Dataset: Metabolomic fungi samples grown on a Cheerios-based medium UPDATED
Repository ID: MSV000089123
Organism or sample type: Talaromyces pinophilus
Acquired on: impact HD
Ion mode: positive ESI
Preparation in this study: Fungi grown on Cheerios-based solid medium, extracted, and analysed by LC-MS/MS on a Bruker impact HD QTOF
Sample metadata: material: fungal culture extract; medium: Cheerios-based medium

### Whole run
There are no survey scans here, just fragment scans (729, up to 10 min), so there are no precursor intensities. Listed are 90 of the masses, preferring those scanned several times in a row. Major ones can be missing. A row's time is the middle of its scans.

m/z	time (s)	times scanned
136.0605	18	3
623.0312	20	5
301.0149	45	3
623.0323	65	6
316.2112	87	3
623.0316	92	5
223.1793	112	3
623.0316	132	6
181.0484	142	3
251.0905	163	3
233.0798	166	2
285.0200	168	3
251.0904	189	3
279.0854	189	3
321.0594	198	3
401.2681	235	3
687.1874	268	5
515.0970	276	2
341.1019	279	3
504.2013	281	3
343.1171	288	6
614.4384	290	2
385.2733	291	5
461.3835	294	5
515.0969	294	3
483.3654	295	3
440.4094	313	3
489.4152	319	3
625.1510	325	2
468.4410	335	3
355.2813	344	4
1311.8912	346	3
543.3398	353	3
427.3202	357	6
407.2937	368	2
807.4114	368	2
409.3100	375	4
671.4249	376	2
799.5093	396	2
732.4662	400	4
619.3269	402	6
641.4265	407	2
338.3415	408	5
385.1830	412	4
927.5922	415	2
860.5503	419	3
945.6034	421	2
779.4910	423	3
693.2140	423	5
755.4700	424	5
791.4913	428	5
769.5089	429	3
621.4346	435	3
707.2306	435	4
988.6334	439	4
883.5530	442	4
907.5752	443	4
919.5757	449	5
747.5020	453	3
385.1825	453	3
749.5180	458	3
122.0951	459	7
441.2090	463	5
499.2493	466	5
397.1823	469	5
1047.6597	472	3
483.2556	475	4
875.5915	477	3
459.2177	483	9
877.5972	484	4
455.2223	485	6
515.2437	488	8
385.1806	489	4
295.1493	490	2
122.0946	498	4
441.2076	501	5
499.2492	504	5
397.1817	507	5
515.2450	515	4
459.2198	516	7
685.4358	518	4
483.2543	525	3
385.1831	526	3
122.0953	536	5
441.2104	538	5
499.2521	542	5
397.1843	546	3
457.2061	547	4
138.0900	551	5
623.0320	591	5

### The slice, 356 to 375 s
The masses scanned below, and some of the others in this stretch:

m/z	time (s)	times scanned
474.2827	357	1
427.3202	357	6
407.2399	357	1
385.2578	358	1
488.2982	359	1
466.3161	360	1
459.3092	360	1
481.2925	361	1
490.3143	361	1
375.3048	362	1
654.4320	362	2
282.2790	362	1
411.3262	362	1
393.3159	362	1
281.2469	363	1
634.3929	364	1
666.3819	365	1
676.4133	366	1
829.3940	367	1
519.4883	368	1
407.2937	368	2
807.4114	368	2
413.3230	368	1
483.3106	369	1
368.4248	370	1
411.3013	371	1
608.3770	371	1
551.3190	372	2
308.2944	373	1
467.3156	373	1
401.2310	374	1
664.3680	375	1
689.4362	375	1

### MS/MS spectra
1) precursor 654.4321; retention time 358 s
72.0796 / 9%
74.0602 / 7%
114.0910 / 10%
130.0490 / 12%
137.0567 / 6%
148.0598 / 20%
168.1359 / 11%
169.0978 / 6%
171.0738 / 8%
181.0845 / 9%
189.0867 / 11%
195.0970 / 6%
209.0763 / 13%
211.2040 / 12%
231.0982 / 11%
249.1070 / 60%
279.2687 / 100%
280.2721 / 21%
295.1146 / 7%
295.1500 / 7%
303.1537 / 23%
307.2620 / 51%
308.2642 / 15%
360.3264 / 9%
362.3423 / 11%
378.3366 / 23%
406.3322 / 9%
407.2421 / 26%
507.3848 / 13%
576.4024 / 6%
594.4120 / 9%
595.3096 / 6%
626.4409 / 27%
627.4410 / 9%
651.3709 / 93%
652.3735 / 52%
Fragments with one fitting formula: 130.0490 C5H8NO3+, 114.0910 C6H12NO+, 74.0602 C3H8NO+, 72.0796 C4H10N+.

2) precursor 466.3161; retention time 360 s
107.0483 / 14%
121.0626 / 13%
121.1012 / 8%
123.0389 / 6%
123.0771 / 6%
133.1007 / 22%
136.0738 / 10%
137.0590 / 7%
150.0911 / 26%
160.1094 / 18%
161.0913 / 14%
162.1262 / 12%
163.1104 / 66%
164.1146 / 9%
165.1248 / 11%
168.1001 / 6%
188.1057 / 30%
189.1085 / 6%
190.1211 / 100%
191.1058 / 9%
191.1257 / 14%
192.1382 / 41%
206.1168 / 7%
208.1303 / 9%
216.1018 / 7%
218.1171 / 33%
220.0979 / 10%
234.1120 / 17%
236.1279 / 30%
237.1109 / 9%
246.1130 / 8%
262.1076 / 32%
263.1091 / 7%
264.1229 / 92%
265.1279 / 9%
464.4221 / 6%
Tentative composition C26H44NO6+. This scan alone may not settle the call. (p = 0.79).
Peak assignments:
- m/z 264.1229 C14H18NO4+
- m/z 237.1109 C13H17O4+
- m/z 236.1279 C13H18NO3+
- m/z 234.1120 C13H16NO3+
- m/z 218.1171 C13H16NO2+
- m/z 216.1018 C13H14NO2+
- m/z 206.1168 C12H16NO2+
- m/z 192.1382 C12H18NO+
- m/z 191.1058 C12H15O2+
- m/z 190.1211 C12H16NO+
- m/z 188.1057 C12H14NO+
- m/z 168.1001 C9H14NO2+
- m/z 163.1104 C11H15O+
- m/z 162.1262 C11H16N+
- m/z 150.0911 C9H12NO+
- m/z 137.0590 C8H9O2+
- m/z 136.0738 C8H10NO+
- m/z 133.1007 C10H13+
- m/z 121.1012 C9H13+
- m/z 107.0483 C7H7O+

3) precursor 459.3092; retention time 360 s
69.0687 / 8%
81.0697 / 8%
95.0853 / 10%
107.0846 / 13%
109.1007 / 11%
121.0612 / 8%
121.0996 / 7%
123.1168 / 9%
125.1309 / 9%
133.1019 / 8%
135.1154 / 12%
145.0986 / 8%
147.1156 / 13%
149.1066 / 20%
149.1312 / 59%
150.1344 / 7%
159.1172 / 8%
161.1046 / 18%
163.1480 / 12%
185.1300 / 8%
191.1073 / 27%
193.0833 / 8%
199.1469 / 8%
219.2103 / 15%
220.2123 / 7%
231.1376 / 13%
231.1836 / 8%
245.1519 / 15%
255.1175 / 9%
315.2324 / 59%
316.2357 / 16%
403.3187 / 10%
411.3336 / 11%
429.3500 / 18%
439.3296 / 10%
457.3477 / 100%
Ion C28H43O5+, likely [M+H]+ of C28H42O5; structure open.

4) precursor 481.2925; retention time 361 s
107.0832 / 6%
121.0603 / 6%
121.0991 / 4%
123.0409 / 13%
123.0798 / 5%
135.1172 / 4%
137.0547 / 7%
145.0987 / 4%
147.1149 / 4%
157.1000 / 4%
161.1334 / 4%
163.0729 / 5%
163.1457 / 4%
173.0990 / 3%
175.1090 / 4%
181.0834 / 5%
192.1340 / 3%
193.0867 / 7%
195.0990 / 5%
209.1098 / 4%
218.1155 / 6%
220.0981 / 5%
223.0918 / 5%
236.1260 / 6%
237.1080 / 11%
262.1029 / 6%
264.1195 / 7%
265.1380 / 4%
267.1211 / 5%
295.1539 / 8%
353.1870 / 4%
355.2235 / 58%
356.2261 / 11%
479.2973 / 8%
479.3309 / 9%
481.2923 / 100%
Appears at about the same time as scan 3, and together they fit one molecule, C28H42O5, as [M+H]+ there and [M+Na]+ here. That would make the ion C28H42NaO5+.
Possible structures for C28H42O5 [M+Na]+ (probability):
- Chaxine B, CC(C)C(C)C=CC(C)C1CCC2C(=CC(=O)OC3(C)CCC(O)CC3=O)C(=O)CCC21C: 26%
- something else: 74%
Peak assignments:
- m/z 481.2923 C28H42NaO5+ (precursor)
- m/z 295.1539 C16H23O5+
- m/z 267.1211 C14H19O5+
- m/z 265.1380 C13H22NaO4+
- m/z 237.1080 C11H18NaO4+
- m/z 223.0918 C10H16NaO4+
- m/z 181.0834 C8H14NaO3+
- m/z 175.1090 C10H16NaO+
- m/z 163.0729 C8H12NaO2+
- m/z 157.1000 C12H13+
- m/z 147.1149 C11H15+
- m/z 123.0798 C8H11O+

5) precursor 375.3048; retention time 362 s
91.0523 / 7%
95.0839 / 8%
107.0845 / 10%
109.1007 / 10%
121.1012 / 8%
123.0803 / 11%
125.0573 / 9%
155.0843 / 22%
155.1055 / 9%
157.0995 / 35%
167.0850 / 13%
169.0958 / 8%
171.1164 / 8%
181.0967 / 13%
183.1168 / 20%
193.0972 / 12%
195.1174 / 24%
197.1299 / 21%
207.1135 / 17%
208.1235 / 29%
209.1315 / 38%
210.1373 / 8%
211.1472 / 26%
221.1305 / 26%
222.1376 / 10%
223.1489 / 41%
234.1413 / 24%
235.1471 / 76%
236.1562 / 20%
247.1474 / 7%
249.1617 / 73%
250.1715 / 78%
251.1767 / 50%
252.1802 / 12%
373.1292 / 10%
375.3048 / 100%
Tentative composition C28H39+. This scan alone may not settle the call. (p = 0.74).
Peak assignments:
- m/z 375.3048 C28H39+ (precursor)
- m/z 251.1767 C19H23+
- m/z 250.1715 C19H22+•
- m/z 249.1617 C19H21+
- m/z 247.1474 C19H19+
- m/z 235.1471 C18H19+
- m/z 222.1376 C17H18+•
- m/z 221.1305 C17H17+
- m/z 211.1472 C16H19+
- m/z 209.1315 C16H17+
- m/z 208.1235 C16H16+•
- m/z 197.1299 C15H17+
- m/z 171.1164 C13H15+
- m/z 167.0850 C13H11+
- m/z 157.0995 C12H13+
- m/z 155.0843 C12H11+
- m/z 121.1012 C9H13+
- m/z 109.1007 C8H13+
- m/z 107.0845 C8H11+
- m/z 95.0839 C7H11+

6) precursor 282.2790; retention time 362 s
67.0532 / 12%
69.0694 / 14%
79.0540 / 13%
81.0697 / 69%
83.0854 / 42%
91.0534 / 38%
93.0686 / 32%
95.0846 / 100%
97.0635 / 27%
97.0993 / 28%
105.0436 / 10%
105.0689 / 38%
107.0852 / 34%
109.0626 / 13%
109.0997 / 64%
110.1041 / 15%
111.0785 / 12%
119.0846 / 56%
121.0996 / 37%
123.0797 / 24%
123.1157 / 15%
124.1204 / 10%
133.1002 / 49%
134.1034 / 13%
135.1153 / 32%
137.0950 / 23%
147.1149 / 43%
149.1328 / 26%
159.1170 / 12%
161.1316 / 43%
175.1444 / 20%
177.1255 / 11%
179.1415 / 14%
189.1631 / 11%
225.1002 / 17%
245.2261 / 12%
The ion is C18H36NO+. This scan alone may not settle the call. (p = 0.93).
Peak assignments:
- m/z 147.1149 C11H15+
- m/z 137.0950 C9H13O+
- m/z 135.1153 C10H15+
- m/z 133.1002 C10H13+
- m/z 123.1157 C9H15+
- m/z 123.0797 C8H11O+
- m/z 121.0996 C9H13+
- m/z 119.0846 C9H11+
- m/z 109.0997 C8H13+
- m/z 107.0852 C8H11+
- m/z 105.0689 C8H9+
- m/z 97.0635 C6H9O+
- m/z 95.0846 C7H11+
- m/z 93.0686 C7H9+
- m/z 91.0534 C7H7+
- m/z 83.0854 C6H11+
- m/z 81.0697 C6H9+
- m/z 79.0540 C6H7+
- m/z 69.0694 C5H9+
- m/z 67.0532 C5H7+

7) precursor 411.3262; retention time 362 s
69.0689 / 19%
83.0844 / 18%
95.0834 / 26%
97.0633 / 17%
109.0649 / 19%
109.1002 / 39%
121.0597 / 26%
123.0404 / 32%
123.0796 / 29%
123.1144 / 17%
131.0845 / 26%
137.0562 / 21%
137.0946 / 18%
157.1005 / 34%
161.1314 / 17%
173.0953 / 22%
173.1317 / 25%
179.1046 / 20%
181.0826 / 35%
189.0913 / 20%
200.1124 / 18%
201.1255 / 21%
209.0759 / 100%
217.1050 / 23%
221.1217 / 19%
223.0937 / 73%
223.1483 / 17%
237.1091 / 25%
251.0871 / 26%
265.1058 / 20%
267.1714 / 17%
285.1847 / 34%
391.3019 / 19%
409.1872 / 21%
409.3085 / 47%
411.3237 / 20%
Tentative composition C28H43O2+. This scan alone may not settle the call.

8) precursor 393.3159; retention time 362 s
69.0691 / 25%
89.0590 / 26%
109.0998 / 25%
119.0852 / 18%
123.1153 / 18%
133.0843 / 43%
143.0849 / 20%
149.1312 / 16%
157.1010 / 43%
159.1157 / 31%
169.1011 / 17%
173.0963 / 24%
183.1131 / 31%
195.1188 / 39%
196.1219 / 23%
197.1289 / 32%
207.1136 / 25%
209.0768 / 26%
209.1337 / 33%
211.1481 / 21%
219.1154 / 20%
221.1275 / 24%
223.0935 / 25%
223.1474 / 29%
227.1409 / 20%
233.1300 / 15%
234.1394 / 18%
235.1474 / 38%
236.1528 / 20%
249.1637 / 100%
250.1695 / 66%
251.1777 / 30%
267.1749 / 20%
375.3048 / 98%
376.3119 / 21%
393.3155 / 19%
Tentative composition C28H41O+. This scan alone may not settle the call.

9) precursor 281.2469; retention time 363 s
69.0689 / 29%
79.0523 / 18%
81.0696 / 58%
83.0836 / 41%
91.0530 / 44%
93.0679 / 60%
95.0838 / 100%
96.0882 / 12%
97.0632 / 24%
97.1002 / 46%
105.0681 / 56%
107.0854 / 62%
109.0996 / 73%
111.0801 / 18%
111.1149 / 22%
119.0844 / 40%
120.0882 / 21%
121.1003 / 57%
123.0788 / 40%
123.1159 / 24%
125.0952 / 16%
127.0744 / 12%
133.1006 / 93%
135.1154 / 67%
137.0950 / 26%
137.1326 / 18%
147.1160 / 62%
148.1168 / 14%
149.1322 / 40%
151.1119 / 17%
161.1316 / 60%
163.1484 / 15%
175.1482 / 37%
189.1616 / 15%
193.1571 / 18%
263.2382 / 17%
The ion is C18H33O2+. (p = 1.00).
Peak assignments:
- m/z 193.1571 C13H21O+ (C5H12O lost)
- m/z 149.1322 C11H17+
- m/z 147.1160 C11H15+
- m/z 137.0950 C9H13O+
- m/z 135.1154 C10H15+
- m/z 133.1006 C10H13+
- m/z 127.0744 C7H11O2+
- m/z 125.0952 C8H13O+
- m/z 123.1159 C9H15+
- m/z 123.0788 C8H11O+
- m/z 121.1003 C9H13+
- m/z 119.0844 C9H11+
- m/z 111.0801 C7H11O+
- m/z 109.0996 C8H13+
- m/z 107.0854 C8H11+
- m/z 105.0681 C8H9+
- m/z 97.1002 C7H13+
- m/z 97.0632 C6H9O+
- m/z 95.0838 C7H11+
- m/z 91.0530 C7H7+
- m/z 81.0696 C6H9+
- m/z 69.0689 C5H9+

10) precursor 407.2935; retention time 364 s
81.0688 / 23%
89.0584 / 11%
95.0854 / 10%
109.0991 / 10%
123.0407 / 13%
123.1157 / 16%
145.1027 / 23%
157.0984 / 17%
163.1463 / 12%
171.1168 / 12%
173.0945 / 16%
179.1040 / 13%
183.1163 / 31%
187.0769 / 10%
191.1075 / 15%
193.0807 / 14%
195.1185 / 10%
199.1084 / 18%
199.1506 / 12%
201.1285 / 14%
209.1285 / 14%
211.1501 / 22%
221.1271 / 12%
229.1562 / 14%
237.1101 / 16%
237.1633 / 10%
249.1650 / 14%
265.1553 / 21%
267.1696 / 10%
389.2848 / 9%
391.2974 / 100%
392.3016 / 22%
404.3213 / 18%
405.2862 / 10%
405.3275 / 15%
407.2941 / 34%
Tentative composition C28H39O2+.

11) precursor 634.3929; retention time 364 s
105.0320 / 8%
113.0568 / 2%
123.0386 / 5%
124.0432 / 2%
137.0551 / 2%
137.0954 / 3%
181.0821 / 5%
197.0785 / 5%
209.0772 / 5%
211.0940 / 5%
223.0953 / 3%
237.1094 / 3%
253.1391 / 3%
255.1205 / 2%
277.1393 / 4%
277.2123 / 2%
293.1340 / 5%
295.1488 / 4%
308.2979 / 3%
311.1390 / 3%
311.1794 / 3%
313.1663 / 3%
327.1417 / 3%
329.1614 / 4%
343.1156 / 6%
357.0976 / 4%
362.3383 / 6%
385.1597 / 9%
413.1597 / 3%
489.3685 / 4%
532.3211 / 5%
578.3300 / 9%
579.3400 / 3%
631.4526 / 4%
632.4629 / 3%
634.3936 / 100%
Neutral losses: C4H8 to 578.3300. Fragments with one fitting formula: 137.0954 C9H13O+.

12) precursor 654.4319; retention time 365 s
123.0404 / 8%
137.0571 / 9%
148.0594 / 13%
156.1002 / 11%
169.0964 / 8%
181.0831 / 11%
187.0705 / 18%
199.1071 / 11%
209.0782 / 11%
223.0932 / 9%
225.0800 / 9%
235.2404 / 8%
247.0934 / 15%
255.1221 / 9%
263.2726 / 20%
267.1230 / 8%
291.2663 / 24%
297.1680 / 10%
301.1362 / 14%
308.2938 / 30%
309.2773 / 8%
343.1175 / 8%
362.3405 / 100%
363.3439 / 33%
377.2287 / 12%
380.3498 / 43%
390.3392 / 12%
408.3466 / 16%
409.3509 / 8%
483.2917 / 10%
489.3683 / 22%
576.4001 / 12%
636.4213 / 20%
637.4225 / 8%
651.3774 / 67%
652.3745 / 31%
Neutral losses: H2O to 636.4213.

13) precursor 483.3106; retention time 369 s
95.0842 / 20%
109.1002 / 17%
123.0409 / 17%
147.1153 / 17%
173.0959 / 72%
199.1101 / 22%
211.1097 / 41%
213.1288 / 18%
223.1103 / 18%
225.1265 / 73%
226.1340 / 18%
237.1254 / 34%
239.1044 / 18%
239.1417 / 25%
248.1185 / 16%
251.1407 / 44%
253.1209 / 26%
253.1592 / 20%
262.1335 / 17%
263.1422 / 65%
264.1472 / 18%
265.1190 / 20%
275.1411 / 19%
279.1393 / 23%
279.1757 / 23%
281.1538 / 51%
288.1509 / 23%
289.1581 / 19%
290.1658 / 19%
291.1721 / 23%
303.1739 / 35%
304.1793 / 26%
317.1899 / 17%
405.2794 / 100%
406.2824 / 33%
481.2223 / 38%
Tentative composition C30H43O5+. (p = 0.76).
Peak assignments:
- m/z 304.1793 C22H24O+•
- m/z 291.1721 C21H23O+
- m/z 290.1658 C21H22O+•
- m/z 265.1190 C18H17O2+
- m/z 263.1422 C19H19O+
- m/z 262.1335 C19H18O+•
- m/z 253.1209 C17H17O2+
- m/z 251.1407 C18H19O+
- m/z 248.1185 C18H16O+•
- m/z 239.1417 C17H19O+
- m/z 239.1044 C16H15O2+
- m/z 237.1254 C17H17O+
- m/z 226.1340 C16H18O+•
- m/z 225.1265 C16H17O+
- m/z 223.1103 C16H15O+
- m/z 211.1097 C15H15O+
- m/z 199.1101 C14H15O+
- m/z 173.0959 C12H13O+
- m/z 147.1153 C11H15+
- m/z 109.1002 C8H13+
- m/z 95.0842 C7H11+

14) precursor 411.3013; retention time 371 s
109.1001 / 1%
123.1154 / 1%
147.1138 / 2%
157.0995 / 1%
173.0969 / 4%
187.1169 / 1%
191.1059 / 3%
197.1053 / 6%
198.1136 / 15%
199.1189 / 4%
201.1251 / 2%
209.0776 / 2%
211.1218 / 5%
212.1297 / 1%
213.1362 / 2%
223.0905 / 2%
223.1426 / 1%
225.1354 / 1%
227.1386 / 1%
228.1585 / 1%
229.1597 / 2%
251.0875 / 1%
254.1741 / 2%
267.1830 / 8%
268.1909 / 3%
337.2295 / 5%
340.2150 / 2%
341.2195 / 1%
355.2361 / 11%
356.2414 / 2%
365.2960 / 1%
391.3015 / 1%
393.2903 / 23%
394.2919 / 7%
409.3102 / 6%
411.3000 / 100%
Neutral losses: H2O to 393.2903, C4H8 to 355.2361. Fragments with one fitting formula: 157.0995 C12H13+, 123.1154 C9H15+, 109.1001 C8H13+.

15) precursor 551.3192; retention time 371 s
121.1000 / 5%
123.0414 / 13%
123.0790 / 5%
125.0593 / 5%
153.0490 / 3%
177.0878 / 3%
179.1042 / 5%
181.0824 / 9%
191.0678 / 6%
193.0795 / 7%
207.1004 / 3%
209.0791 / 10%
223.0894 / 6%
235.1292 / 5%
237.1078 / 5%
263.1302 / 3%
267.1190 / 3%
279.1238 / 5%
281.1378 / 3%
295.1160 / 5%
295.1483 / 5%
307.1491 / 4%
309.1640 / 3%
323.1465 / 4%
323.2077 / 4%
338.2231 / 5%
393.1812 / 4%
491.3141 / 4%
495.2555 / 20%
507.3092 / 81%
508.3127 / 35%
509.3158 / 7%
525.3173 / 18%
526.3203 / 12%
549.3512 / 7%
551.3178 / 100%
Neutral losses: C4H8 to 495.2555. Fragments with one fitting formula: 125.0593 C7H9O2+, 121.1000 C9H13+.

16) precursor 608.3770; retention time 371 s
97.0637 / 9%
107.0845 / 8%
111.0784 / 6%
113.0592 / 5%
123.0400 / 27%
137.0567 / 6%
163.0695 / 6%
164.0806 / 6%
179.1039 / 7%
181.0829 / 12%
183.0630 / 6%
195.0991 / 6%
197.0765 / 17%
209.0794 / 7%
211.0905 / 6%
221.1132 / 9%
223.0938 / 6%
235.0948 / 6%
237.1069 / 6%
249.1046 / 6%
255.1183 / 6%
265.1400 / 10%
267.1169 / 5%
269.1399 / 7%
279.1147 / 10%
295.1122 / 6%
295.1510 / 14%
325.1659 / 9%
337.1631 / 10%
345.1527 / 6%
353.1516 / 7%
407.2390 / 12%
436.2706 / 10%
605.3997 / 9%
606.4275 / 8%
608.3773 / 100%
Fragments with one fitting formula: 113.0592 C6H9O2+, 107.0845 C8H11+.

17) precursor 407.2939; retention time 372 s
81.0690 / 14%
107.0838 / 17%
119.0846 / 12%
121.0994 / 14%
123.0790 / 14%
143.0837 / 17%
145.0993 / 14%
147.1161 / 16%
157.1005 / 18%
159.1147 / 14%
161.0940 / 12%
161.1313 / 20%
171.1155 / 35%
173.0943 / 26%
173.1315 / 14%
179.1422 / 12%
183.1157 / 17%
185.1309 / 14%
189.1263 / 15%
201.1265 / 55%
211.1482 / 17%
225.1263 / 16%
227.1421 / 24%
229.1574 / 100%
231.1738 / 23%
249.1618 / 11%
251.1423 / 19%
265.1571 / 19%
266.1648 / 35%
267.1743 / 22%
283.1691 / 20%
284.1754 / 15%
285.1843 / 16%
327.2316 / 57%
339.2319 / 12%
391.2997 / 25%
Tentative composition C28H39O2+. This scan alone may not settle the call. (p = 0.77).
Peak assignments:
- m/z 327.2316 C22H31O2+ (C6H8 lost)
- m/z 285.1843 C19H25O2+
- m/z 284.1754 C19H24O2+•
- m/z 283.1691 C19H23O2+
- m/z 266.1648 C19H22O+•
- m/z 265.1571 C19H21O+
- m/z 251.1423 C18H19O+
- m/z 249.1618 C19H21+
- m/z 231.1738 C16H23O+
- m/z 229.1574 C16H21O+
- m/z 227.1421 C16H19O+
- m/z 225.1263 C16H17O+
- m/z 201.1265 C14H17O+
- m/z 189.1263 C13H17O+
- m/z 185.1309 C14H17+
- m/z 183.1157 C14H15+
- m/z 179.1422 C12H19O+
- m/z 173.1315 C13H17+
- m/z 173.0943 C12H13O+
- m/z 171.1155 C13H15+
- m/z 161.1313 C12H17+
- m/z 161.0940 C11H13O+
- m/z 159.1147 C12H15+
- m/z 157.1005 C12H13+
- m/z 147.1161 C11H15+
- m/z 145.0993 C11H13+
- m/z 143.0837 C11H11+
- m/z 123.0790 C8H11O+
- m/z 121.0994 C9H13+
- m/z 119.0846 C9H11+
- m/z 107.0838 C8H11+
- m/z 81.0690 C6H9+

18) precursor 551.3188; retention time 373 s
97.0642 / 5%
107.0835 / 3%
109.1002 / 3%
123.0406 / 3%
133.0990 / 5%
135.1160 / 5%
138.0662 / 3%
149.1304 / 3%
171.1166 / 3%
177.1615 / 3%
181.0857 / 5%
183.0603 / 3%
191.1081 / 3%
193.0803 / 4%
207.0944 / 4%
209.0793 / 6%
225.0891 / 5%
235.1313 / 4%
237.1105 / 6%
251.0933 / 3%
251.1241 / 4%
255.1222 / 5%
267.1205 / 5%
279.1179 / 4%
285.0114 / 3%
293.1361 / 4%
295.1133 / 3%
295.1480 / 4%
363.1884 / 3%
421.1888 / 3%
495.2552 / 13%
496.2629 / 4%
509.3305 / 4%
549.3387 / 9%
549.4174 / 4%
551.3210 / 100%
Neutral losses: C4H8 to 495.2552. Fragments with one fitting formula: 171.1166 C13H15+, 135.1160 C10H15+, 109.1002 C8H13+.

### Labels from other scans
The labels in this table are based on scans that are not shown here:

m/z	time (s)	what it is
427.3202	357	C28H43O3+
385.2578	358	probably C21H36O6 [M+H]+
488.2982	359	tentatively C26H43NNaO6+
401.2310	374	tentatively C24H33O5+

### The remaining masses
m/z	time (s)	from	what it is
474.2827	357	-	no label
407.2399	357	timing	probably [M+Na]+ of the molecule that gives 385.2578 (C21H36O6)
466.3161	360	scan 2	tentatively C26H44NO6+
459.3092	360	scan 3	probably C28H42O5 [M+H]+
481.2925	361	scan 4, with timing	probably [M+Na]+ of the molecule that gives 459.3092 (C28H42O5)
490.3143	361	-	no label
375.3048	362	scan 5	tentatively C28H39+
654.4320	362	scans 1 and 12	no label
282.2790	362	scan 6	probably C18H36NO+
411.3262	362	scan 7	tentatively C28H43O2+
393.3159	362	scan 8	tentatively C28H41O+
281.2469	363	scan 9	C18H33O2+
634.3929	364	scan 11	no label
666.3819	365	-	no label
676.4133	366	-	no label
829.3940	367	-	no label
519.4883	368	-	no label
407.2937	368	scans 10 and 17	tentatively C28H39O2+
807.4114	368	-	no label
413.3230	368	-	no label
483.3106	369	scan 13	tentatively C30H43O5+
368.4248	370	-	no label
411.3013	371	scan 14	no label
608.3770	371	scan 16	no label
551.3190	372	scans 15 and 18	no label
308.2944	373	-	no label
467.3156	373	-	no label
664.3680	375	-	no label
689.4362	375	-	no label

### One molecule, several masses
- At 358 s, 2 masses probably come from one molecule, C21H36O6: 385.2578 [M+H]+ and 407.2399 [M+Na]+.
- At 360 s, 2 masses probably come from one molecule, C28H42O5: 459.3092 [M+H]+ and 481.2925 [M+Na]+.